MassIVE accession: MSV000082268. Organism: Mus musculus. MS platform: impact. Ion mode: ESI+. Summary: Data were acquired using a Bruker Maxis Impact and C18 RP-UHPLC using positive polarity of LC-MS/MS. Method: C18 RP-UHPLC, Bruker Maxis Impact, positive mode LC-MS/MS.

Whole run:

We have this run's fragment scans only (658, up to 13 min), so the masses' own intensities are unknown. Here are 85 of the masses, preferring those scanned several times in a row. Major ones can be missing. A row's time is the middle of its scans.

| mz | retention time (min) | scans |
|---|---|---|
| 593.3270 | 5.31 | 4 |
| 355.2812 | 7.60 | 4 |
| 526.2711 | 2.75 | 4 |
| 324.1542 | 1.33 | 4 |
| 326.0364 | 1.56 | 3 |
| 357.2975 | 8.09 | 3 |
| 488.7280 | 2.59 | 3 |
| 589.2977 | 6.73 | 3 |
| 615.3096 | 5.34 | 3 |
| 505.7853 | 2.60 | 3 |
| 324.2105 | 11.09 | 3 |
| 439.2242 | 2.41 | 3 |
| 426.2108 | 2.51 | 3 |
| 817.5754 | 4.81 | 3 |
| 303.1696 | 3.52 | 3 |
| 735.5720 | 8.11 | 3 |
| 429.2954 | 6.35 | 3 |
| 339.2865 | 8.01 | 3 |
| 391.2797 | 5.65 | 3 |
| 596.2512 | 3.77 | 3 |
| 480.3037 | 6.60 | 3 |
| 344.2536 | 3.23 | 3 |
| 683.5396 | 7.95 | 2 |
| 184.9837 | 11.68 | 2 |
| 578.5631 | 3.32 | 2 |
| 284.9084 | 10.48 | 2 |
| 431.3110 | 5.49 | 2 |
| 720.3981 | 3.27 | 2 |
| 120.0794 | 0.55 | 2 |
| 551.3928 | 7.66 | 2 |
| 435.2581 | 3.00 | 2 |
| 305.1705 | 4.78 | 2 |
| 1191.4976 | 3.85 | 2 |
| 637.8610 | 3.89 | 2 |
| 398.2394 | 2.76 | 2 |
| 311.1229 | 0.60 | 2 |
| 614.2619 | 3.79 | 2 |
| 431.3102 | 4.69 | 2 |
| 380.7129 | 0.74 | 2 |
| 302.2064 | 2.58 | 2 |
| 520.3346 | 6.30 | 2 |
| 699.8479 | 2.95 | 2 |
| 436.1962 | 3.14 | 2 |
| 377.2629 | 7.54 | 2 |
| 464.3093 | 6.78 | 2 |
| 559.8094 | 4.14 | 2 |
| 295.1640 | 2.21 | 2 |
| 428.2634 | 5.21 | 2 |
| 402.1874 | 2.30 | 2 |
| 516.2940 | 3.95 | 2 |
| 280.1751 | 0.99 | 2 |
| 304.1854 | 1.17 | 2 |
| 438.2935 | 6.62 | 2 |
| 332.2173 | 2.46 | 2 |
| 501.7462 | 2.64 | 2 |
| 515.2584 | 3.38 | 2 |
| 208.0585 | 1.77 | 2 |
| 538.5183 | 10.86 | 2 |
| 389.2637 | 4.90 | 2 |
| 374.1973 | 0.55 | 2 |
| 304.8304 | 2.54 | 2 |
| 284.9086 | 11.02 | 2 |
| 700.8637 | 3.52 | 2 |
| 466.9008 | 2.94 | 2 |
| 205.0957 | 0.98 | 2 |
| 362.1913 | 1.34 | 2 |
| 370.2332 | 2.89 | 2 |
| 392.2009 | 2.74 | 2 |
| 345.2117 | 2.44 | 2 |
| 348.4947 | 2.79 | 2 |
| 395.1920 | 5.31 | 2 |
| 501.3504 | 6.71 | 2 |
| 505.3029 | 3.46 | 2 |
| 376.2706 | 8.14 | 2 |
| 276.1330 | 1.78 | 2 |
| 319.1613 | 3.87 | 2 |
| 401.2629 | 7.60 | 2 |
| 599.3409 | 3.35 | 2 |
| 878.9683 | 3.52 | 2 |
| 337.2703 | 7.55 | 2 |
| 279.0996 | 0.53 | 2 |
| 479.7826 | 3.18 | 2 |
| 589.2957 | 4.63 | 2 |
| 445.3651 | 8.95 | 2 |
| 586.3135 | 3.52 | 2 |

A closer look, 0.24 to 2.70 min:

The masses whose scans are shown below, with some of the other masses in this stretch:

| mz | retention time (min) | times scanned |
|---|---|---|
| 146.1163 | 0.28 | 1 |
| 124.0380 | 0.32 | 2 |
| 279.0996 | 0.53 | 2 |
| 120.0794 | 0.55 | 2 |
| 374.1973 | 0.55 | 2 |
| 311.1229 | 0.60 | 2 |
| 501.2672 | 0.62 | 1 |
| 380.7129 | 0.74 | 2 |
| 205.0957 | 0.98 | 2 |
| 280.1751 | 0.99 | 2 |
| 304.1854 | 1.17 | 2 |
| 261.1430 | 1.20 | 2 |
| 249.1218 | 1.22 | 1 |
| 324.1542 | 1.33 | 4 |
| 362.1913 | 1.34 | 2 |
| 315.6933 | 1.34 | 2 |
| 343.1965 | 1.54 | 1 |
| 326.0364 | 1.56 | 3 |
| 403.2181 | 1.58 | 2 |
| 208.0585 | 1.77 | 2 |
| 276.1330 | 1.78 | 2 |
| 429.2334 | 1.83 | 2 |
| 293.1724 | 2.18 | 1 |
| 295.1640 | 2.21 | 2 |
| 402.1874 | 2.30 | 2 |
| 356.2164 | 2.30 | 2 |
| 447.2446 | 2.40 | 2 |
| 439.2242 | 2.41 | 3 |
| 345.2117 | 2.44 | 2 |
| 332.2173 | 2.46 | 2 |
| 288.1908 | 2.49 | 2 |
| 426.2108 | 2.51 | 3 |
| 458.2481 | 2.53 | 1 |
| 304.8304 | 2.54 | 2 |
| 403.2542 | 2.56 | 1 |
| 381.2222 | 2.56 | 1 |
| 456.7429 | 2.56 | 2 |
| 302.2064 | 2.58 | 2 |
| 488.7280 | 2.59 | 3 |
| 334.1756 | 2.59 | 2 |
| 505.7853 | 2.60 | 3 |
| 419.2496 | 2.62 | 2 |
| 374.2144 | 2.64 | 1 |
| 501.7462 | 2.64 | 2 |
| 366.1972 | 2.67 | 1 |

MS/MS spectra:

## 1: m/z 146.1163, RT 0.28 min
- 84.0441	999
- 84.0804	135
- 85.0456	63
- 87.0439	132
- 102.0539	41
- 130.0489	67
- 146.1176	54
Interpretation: Ion formula C7H16NO2+; adduct and structure open. Estimated probability 0.99.
Peak formulas, by exact mass:
m/z 146.1176 precursor
m/z 102.0539 C4H8NO2+ (C3H8 lost)
m/z 87.0439 C4H7O2+ (C3H9N lost)
m/z 84.0804 C5H10N+ (C2H6O2 lost)
m/z 84.0441 C4H6NO+

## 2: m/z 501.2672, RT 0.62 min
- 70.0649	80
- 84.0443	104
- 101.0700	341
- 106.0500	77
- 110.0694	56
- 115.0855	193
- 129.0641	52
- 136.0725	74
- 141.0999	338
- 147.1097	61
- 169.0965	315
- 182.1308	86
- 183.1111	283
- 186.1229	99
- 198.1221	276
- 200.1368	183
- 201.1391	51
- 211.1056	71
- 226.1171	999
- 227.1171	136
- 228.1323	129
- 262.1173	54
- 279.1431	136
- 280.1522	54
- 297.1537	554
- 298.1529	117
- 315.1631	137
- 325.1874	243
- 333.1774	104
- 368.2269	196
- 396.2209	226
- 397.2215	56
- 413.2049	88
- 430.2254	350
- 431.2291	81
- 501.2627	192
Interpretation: Ion C21H37N6O8+, likely [M+H]+ of C21H36N6O8; structure open. Estimated probability 0.97.
Candidates for C21H36N6O8 [M+H]+, with the chance of each:
CC(N)C(=O)N1CCCC1C(=O)NC(CCC(N)=O)C(=O)NC(C(=O)NC(CO)C(=O)O)C(C)C (in silico), p=20%
other, p=80%
Peak formulas, by exact mass:
m/z 501.2627 precursor
m/z 430.2254 C18H32N5O7+ (C3H5NO lost)
m/z 396.2209 C18H30N5O5+
m/z 333.1774 C18H25N2O4+
m/z 315.1631 C13H23N4O5+
m/z 280.1522 C15H22NO4+
m/z 262.1173 C13H16N3O3+
m/z 228.1323 C10H18N3O3+
m/z 227.1171 C14H15N2O+
m/z 226.1171 C10H16N3O3+
m/z 211.1056 C10H15N2O3+
m/z 200.1368 C9H18N3O2+
m/z 198.1221 C9H16N3O2+
m/z 186.1229 C8H16N3O2+
m/z 183.1111 C9H15N2O2+
m/z 169.0965 C8H13N2O2+
m/z 141.0999 C7H13N2O+
m/z 129.0641 C5H9N2O2+
m/z 115.0855 C5H11N2O+
m/z 110.0694 C5H8N3+
m/z 106.0500 C3H8NO3+
m/z 101.0700 C4H9N2O+
m/z 84.0443 C4H6NO+
m/z 70.0649 C4H8N+

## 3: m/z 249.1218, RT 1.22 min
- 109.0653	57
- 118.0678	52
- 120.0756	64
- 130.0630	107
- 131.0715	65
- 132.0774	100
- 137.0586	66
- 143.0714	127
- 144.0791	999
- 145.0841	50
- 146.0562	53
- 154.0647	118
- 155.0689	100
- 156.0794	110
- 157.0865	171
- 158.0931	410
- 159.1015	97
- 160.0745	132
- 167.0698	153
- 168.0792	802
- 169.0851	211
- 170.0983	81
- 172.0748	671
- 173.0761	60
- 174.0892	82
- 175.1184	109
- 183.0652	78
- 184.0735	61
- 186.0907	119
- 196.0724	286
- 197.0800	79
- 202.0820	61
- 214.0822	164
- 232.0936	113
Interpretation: Ion C13H17N2O3+, likely [M+H]+ of C13H16N2O3; structure open. Estimated probability 0.82.
Candidates for C13H16N2O3 [M+H]+, with the chance of each:
2-amino-3-[2-(2-hydroxyethyl)-1H-indol-3-yl]propanoic acid, NC(Cc1c(CCO)[nH]c2ccccc12)C(=O)O, p=26%
NC(CC12COCC1Nc1ccccc12)C(=O)O, p=6%
NC(CC12CCOC1Nc1ccccc12)C(=O)O, p=4%
NC(CC12OCCC1Nc1ccccc12)C(=O)O, p=4%
other, p=60%
Peak formulas, by exact mass:
m/z 232.0936 C13H14NO3+ (NH3 lost)
m/z 214.0822 C13H12NO2+ (H2O + NH3 lost)
m/z 196.0724 C13H10NO+ (2 H2O + NH3 lost)
m/z 186.0907 C12H12NO+ (CH5NO2 lost)
m/z 174.0892 C11H12NO+ (C2H5NO2 lost)
m/z 172.0748 C11H10NO+ (C2H7NO2 lost)
m/z 168.0792 C12H10N+
m/z 167.0698 C9H11O3+ (C4H6N2 lost)
m/z 160.0745 C10H10NO+ (C3H7NO2 lost)
m/z 156.0794 C11H10N+ (C2H7NO3 lost)
m/z 155.0689 C8H11O3+ (C5H6N2 lost)
m/z 154.0647 C11H8N+
m/z 144.0791 C10H10N+
m/z 137.0586 C8H9O2+
m/z 130.0630 C9H8N+
m/z 109.0653 C7H9O+

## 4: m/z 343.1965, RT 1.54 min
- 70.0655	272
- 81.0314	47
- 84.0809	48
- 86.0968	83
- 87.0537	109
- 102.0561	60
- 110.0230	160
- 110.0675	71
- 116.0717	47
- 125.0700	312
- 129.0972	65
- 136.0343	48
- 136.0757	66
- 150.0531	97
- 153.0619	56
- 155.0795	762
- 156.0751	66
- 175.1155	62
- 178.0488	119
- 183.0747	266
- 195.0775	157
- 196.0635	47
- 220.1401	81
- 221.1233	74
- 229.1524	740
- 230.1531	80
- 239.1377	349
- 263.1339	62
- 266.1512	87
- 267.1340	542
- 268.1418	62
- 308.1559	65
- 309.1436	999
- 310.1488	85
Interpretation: Ion C15H27N4O5+, likely [M+H]+ of C15H26N4O5; structure open. Estimated probability 0.96.
Peak formulas, by exact mass:
m/z 308.1559 C15H22N3O4+ (H2O + NH3 lost)
m/z 267.1340 C13H19N2O4+ (C2H8N2O lost)
m/z 239.1377 C12H19N2O3+
m/z 229.1524 C11H21N2O3+
m/z 221.1233 C7H17N4O4+
m/z 183.0747 C8H11N2O3+
m/z 178.0488 C9H8NO3+
m/z 175.1155 C6H15N4O2+
m/z 156.0751 C6H10N3O2+
m/z 155.0795 C7H11N2O2+
m/z 150.0531 C8H8NO2+
m/z 136.0757 C8H10NO+
m/z 125.0700 C6H9N2O+
m/z 110.0230 C5H4NO2+
m/z 87.0537 C3H7N2O+
m/z 86.0968 C5H12N+
m/z 84.0809 C5H10N+
m/z 70.0655 C4H8N+

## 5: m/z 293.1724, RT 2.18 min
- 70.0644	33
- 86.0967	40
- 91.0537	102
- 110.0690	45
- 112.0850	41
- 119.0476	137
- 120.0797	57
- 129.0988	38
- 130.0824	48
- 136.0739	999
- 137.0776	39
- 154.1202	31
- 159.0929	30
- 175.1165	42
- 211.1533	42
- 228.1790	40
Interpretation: Low-mass fragments fit 120.0797 C8H10N+, 91.0537 C7H7+.

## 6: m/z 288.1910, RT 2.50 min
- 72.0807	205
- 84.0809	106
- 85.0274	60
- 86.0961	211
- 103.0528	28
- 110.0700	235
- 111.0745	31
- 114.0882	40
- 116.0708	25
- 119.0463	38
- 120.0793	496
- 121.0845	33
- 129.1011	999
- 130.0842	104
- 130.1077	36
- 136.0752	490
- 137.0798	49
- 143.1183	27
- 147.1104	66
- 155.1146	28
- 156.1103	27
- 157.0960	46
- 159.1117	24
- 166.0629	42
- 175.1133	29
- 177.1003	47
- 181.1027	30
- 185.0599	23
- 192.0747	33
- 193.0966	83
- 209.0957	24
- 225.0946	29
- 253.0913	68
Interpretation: Best ion formula, uncertain: C13H26N3O4+. A better scan would help confirm this. Estimated probability 0.73.
Candidates for C13H25N3O4 [M+H]+, with the chance of each:
Gly-Val-Leu, CC(C)CC(NC(=O)C(NC(=O)CN)C(C)C)C(=O)O, p=8%
Gly-Val-Ile, CCC(C)C(NC(=O)C(NC(=O)CN)C(C)C)C(=O)O, p=5%
Gly-Ile-Val, CCC(C)C(NC(=O)CN)C(=O)NC(C(=O)O)C(C)C, p=4%
other, p=83%
Peak formulas, by exact mass:
m/z 193.0966 C10H13N2O2+
m/z 177.1003 C10H13N2O+
m/z 157.0960 C7H13N2O2+
m/z 147.1104 C6H15N2O2+
m/z 136.0752 C8H10NO+
m/z 130.0842 C6H12NO2+
m/z 129.1011 C6H13N2O+
m/z 120.0793 C8H10N+
m/z 110.0700 C5H8N3+
m/z 86.0961 C5H12N+
m/z 85.0274 C4H5O2+
m/z 84.0809 C5H10N+
m/z 72.0807 C4H10N+

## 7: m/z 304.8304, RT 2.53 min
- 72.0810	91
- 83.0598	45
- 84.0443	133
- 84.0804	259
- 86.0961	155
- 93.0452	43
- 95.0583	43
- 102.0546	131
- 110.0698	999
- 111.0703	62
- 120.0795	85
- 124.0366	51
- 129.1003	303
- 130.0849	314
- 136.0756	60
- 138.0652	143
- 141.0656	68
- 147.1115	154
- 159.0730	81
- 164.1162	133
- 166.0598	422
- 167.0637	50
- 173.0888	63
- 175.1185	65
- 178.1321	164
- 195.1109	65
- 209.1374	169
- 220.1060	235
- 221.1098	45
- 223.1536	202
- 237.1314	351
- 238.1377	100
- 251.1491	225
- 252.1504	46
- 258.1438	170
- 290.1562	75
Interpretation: Low-mass fragments fit 102.0546 C4H8NO2+, 86.0961 C5H12N+, 84.0804 C5H10N+, 84.0443 C4H6NO+, 72.0810 C4H10N+. Often a marker: 86.0961 (leucine or isoleucine immonium), 84.0804 (lysine or pipecolate immonium); isomers are possible.

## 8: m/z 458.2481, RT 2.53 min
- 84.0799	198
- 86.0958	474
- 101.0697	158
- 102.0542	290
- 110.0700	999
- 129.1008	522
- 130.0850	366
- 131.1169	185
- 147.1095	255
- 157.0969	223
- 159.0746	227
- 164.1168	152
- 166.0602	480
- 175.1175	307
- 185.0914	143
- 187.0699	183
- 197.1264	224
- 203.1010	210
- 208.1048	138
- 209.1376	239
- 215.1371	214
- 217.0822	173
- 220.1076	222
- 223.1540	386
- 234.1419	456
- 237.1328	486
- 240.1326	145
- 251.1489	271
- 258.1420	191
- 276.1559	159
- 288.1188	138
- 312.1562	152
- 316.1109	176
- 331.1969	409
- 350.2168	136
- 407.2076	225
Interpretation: Low-mass fragments fit 102.0542 C4H8NO2+, 101.0697 C4H9N2O+, 86.0958 C5H12N+, 84.0799 C5H10N+. Often a marker: 86.0958 (leucine or isoleucine immonium), 84.0799 (lysine or pipecolate immonium); isomers are possible.

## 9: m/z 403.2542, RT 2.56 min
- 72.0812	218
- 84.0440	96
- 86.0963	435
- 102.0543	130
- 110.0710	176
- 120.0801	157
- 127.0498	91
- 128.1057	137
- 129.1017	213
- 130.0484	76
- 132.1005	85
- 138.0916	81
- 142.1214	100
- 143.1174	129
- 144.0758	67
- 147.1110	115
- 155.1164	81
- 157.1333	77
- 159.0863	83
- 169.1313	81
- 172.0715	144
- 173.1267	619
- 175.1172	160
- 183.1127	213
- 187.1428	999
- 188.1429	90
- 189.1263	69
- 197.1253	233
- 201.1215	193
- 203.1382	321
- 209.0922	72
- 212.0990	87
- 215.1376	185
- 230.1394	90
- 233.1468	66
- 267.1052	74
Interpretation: Ion C18H35N4O6+, likely [M+H]+ of C18H34N4O6; structure open. Estimated probability 0.88.
Peak formulas, by exact mass:
m/z 233.1468 C10H21N2O4+
m/z 215.1376 C10H19N2O3+
m/z 203.1382 C9H19N2O3+
m/z 201.1215 C9H17N2O3+
m/z 197.1253 C10H17N2O2+
m/z 189.1263 C13H17O+
m/z 188.1429 C13H18N+
m/z 187.1428 C9H19N2O2+
m/z 183.1127 C9H15N2O2+
m/z 175.1172 C6H15N4O2+
m/z 173.1267 C8H17N2O2+
m/z 169.1313 C9H17N2O+
m/z 159.0863 C5H11N4O2+
m/z 157.1333 C8H17N2O+
m/z 155.1164 C8H15N2O+
m/z 147.1110 C6H15N2O2+
m/z 144.0758 C5H10N3O2+
m/z 143.1174 C7H15N2O+
m/z 142.1214 C8H16NO+
m/z 138.0916 C8H12NO+
m/z 132.1005 C6H14NO2+
m/z 130.0484 C5H8NO3+
m/z 129.1017 C6H13N2O+
m/z 128.1057 C7H14NO+
m/z 127.0498 C5H7N2O2+
m/z 120.0801 C8H10N+
m/z 110.0710 C5H8N3+
m/z 102.0543 C4H8NO2+
m/z 86.0963 C5H12N+
m/z 84.0440 C4H6NO+
m/z 72.0812 C4H10N+

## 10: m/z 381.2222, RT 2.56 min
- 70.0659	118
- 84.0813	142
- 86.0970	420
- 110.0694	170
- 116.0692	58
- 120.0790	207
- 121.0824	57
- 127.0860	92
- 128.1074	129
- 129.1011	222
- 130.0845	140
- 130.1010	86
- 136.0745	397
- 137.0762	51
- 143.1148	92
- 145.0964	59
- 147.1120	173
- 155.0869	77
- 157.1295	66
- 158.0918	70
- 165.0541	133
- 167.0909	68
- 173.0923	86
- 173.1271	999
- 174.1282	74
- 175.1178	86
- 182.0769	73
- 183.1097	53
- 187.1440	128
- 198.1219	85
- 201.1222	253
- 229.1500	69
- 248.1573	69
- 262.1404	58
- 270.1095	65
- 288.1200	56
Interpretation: Low-mass fragments fit 128.1074 C7H14NO+, 116.0692 C5H10NO2+, 86.0970 C5H12N+, 84.0813 C5H10N+, 70.0659 C4H8N+. Often a marker: 86.0970 (leucine or isoleucine immonium); isomers are possible.

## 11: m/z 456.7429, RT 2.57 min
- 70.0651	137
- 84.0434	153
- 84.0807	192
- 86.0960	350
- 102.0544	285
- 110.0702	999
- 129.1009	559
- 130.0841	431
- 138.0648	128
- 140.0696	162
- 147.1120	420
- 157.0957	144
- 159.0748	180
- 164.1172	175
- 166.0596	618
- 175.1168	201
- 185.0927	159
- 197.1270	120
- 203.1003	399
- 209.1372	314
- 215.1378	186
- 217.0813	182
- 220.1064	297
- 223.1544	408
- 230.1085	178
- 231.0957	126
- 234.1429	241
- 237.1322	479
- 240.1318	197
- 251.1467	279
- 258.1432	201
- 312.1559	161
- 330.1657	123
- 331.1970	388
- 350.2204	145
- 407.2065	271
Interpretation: Low-mass fragments fit 102.0544 C4H8NO2+, 86.0960 C5H12N+, 84.0807 C5H10N+, 70.0651 C4H8N+. Often a marker: 86.0960 (leucine or isoleucine immonium), 84.0807 (lysine or pipecolate immonium); isomers are possible.

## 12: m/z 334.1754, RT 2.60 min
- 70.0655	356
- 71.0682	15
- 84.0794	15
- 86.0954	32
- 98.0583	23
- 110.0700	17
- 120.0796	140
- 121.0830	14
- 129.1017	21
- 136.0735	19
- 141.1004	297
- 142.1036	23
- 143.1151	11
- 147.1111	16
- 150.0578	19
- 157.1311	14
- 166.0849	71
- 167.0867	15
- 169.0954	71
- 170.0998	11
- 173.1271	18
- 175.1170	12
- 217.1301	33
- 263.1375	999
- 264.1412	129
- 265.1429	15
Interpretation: Likely Ala-Pro-Phe, CC(N)C(=O)N1CCCC1C(=O)NC(Cc1ccccc1)C(=O)O or a close isomer (C17H23N3O4, [M+H]+). Estimated probability 0.74. Class: Polypeptides.
Peak formulas, by exact mass:
m/z 263.1375 C14H19N2O3+ (C3H5NO lost)
m/z 169.0954 C8H13N2O2+
m/z 166.0849 C9H12NO2+
m/z 141.1004 C7H13N2O+
m/z 120.0796 C8H10N+
m/z 70.0655 C4H8N+

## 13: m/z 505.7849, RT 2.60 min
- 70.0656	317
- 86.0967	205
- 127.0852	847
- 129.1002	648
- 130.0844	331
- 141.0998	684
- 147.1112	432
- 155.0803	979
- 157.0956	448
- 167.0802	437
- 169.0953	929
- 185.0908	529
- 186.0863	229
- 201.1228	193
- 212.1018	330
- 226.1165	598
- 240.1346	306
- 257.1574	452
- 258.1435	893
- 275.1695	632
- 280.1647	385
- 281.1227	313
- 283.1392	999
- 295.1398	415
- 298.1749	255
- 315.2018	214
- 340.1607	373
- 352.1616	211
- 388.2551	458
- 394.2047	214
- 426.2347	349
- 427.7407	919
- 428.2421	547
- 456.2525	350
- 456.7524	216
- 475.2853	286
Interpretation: Precursor loses C6H6 to 427.7407. Low-mass fragments fit 86.0967 C5H12N+, 70.0656 C4H8N+. Often a marker: 86.0967 (leucine or isoleucine immonium), 70.0656 (proline immonium); isomers are possible.

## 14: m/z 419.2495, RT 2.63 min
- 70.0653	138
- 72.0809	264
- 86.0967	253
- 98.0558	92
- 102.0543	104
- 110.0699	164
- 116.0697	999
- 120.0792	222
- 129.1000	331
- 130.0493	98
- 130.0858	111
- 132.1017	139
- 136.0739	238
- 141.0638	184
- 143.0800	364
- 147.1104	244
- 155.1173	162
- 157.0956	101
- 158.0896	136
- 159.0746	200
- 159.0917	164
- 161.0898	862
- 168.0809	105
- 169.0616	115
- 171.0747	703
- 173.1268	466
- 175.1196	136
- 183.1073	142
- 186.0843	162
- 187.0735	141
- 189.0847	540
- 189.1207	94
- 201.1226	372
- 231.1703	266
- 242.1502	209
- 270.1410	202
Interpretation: [M+H]+ of C18H34N4O7; a weak lead is CC(C)CC(NC(=O)C(NC(=O)C(NC(=O)C(N)CO)C(C)O)C(C)C)C(=O)O or something close to it. Estimated probability 0.51.
Candidates for C18H34N4O7 [M+H]+, with the chance of each:
CC(C)CC(NC(=O)C(NC(=O)C(NC(=O)C(N)CO)C(C)O)C(C)C)C(=O)O, p=22%
CCC(C)C(NC(=O)C(NC(=O)C(NC(=O)C(N)CO)C(C)O)C(C)C)C(=O)O (in silico), p=4%
other, p=74%
Peak formulas, by exact mass:
m/z 270.1410 C12H20N3O4+
m/z 242.1502 C16H20NO+
m/z 201.1226 C9H17N2O3+
m/z 189.1207 C8H17N2O3+
m/z 189.0847 C7H13N2O4+
m/z 187.0735 C12H11O2+
m/z 186.0843 C7H12N3O3+
m/z 183.1073 C4H15N4O4+
m/z 175.1196 C11H15N2+
m/z 173.1268 C8H17N2O2+
m/z 171.0747 C7H11N2O3+
m/z 161.0898 C6H13N2O3+
m/z 159.0917 C10H11N2+
m/z 159.0746 C6H11N2O3+
m/z 158.0896 C6H12N3O2+
m/z 157.0956 C7H13N2O2+
m/z 155.1173 C8H15N2O+
m/z 147.1104 C6H15N2O2+
m/z 143.0800 C6H11N2O2+
m/z 141.0638 C6H9N2O2+
m/z 136.0739 C8H10NO+
m/z 132.1017 C6H14NO2+
m/z 130.0858 C6H12NO2+
m/z 130.0493 C5H8NO3+
m/z 129.1000 C6H13N2O+
m/z 120.0792 C8H10N+
m/z 116.0697 C5H10NO2+
m/z 110.0699 C5H8N3+
m/z 102.0543 C4H8NO2+
m/z 86.0967 C5H12N+
m/z 72.0809 C4H10N+
m/z 70.0653 C4H8N+

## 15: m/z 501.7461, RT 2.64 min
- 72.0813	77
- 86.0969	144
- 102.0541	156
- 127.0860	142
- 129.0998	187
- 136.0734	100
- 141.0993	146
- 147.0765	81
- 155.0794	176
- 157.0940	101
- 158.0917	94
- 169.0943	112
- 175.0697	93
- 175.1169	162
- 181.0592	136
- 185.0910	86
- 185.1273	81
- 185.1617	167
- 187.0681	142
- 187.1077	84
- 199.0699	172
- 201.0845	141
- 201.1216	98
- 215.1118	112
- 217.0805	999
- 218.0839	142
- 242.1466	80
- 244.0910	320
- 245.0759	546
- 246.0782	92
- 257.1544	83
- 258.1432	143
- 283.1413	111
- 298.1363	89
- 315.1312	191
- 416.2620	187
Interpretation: Low-mass fragments fit 102.0541 C4H8NO2+, 86.0969 C5H12N+, 72.0813 C4H10N+.

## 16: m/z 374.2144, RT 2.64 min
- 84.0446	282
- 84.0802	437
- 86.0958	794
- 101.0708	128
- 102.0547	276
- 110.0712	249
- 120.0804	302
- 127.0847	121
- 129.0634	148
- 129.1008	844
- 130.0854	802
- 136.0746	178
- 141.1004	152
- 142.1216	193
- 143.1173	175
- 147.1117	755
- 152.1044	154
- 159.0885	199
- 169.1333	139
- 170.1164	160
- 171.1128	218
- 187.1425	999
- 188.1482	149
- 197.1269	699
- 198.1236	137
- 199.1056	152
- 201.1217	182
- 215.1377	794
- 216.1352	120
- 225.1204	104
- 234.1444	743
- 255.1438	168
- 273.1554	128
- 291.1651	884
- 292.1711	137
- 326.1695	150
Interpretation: Low-mass fragments fit 169.1333 C9H17N2O+, 120.0804 C8H10N+, 102.0547 C4H8NO2+, 101.0708 C4H9N2O+, 86.0958 C5H12N+, 84.0802 C5H10N+, 84.0446 C4H6NO+. Often a marker: 120.0804 (phenylalanine immonium), 86.0958 (leucine or isoleucine immonium), 84.0802 (lysine or pipecolate immonium); isomers are possible.

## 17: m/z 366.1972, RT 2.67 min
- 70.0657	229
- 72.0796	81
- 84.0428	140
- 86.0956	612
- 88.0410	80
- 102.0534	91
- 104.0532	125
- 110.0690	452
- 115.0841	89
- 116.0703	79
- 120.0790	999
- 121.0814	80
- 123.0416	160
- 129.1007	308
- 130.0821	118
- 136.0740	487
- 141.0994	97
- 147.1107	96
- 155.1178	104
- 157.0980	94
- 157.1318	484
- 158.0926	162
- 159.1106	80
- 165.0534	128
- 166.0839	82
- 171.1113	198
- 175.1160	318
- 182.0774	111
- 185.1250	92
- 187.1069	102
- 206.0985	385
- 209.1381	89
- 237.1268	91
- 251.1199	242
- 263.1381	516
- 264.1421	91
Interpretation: Best ion formula, uncertain: C18H28N3O5+. Estimated probability 0.59.
Candidates for C18H27N3O5 [M+H]+, with the chance of each:
Leu-Ser-Phe, CC(C)CC(N)C(=O)NC(CO)C(=O)NC(Cc1ccccc1)C(=O)O, p=10%
Ile-Ala-Tyr, CCC(C)C(N)C(=O)NC(C)C(=O)NC(Cc1ccc(O)cc1)C(=O)O, p=8%
Leu-Ala-Tyr, CC(C)CC(N)C(=O)NC(C)C(=O)NC(Cc1ccc(O)cc1)C(=O)O, p=8%
Ala-Leu-Tyr, CC(C)CC(NC(=O)C(C)N)C(=O)NC(Cc1ccc(O)cc1)C(=O)O, p=7%
Ser-Leu-Phe, CC(C)CC(NC(=O)C(N)CO)C(=O)NC(Cc1ccccc1)C(=O)O, p=6%
other, p=61%
Peak formulas, by exact mass:
m/z 263.1381 C14H19N2O3+
m/z 237.1268 C17H17O+
m/z 209.1381 C9H21O5+
m/z 206.0985 C8H16NO5+
m/z 187.1069 C8H15N2O3+
m/z 185.1250 C9H17N2O2+
m/z 171.1113 C8H15N2O2+
m/z 166.0839 C9H12NO2+
m/z 165.0534 C9H9O3+
m/z 159.1106 C7H15N2O2+
m/z 157.1318 C8H17N2O+
m/z 155.1178 C8H15N2O+
m/z 147.1107 C6H15N2O2+
m/z 141.0994 C7H13N2O+
m/z 136.0740 C8H10NO+
m/z 129.1007 C6H13N2O+
m/z 120.0790 C8H10N+
m/z 116.0703 C5H10NO2+
m/z 115.0841 C5H11N2O+
m/z 110.0690 C5H8N3+
m/z 102.0534 C4H8NO2+
m/z 86.0956 C5H12N+
m/z 84.0428 C4H6NO+
m/z 72.0796 C4H10N+
m/z 70.0657 C4H8N+

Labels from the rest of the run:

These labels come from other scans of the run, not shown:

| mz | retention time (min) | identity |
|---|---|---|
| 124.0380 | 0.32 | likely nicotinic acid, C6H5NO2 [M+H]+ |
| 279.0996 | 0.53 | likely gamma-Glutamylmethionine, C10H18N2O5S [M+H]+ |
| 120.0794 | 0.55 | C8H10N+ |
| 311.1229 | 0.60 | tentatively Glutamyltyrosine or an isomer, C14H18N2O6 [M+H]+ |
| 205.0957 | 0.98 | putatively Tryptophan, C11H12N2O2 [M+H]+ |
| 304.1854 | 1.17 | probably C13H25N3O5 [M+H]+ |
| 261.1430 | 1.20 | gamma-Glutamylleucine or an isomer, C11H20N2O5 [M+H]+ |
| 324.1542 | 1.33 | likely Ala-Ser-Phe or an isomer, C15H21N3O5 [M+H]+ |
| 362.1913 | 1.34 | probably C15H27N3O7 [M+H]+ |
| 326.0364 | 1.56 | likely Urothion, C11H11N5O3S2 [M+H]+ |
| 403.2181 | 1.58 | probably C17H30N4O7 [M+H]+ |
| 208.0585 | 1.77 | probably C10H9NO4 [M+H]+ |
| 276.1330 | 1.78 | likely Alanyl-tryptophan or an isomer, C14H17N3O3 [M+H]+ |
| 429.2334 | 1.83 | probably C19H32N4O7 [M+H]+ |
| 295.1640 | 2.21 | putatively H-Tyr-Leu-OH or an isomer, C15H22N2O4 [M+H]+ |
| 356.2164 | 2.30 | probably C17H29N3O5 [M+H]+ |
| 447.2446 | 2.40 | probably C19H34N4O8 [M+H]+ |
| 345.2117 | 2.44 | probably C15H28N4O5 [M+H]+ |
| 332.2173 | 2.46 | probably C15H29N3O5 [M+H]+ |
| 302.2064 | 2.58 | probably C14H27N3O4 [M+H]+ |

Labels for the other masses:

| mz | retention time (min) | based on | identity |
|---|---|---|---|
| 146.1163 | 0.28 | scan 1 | C7H16NO2+ |
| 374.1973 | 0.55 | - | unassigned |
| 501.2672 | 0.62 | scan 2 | probably C21H36N6O8 [M+H]+ |
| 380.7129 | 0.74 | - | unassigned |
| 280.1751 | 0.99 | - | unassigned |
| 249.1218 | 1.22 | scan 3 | probably C13H16N2O3 [M+H]+ |
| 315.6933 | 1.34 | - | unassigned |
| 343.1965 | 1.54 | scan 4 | probably C15H26N4O5 [M+H]+ |
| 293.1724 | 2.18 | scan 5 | unassigned |
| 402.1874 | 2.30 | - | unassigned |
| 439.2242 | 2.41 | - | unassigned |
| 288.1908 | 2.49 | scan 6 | tentatively C13H26N3O4+ |
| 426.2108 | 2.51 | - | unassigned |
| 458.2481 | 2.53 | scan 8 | unassigned |
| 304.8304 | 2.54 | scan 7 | unassigned |
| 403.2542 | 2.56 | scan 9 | probably C18H34N4O6 [M+H]+ |
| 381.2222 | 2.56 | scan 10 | unassigned |
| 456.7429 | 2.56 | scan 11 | unassigned |
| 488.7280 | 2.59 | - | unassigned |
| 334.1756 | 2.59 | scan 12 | likely Ala-Pro-Phe or an isomer, C17H23N3O4 [M+H]+ |
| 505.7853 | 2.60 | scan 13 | unassigned |
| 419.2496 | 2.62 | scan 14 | tentatively CC(C)CC(NC(=O)C(NC(=O)C(NC(=O)C(N)CO)C(C)O)C(C)C)C(=O)O or an isomer, C18H34N4O7 [M+H]+ |
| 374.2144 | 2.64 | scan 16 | unassigned |
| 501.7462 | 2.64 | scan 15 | unassigned |
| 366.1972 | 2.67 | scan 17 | tentatively C18H28N3O5+ |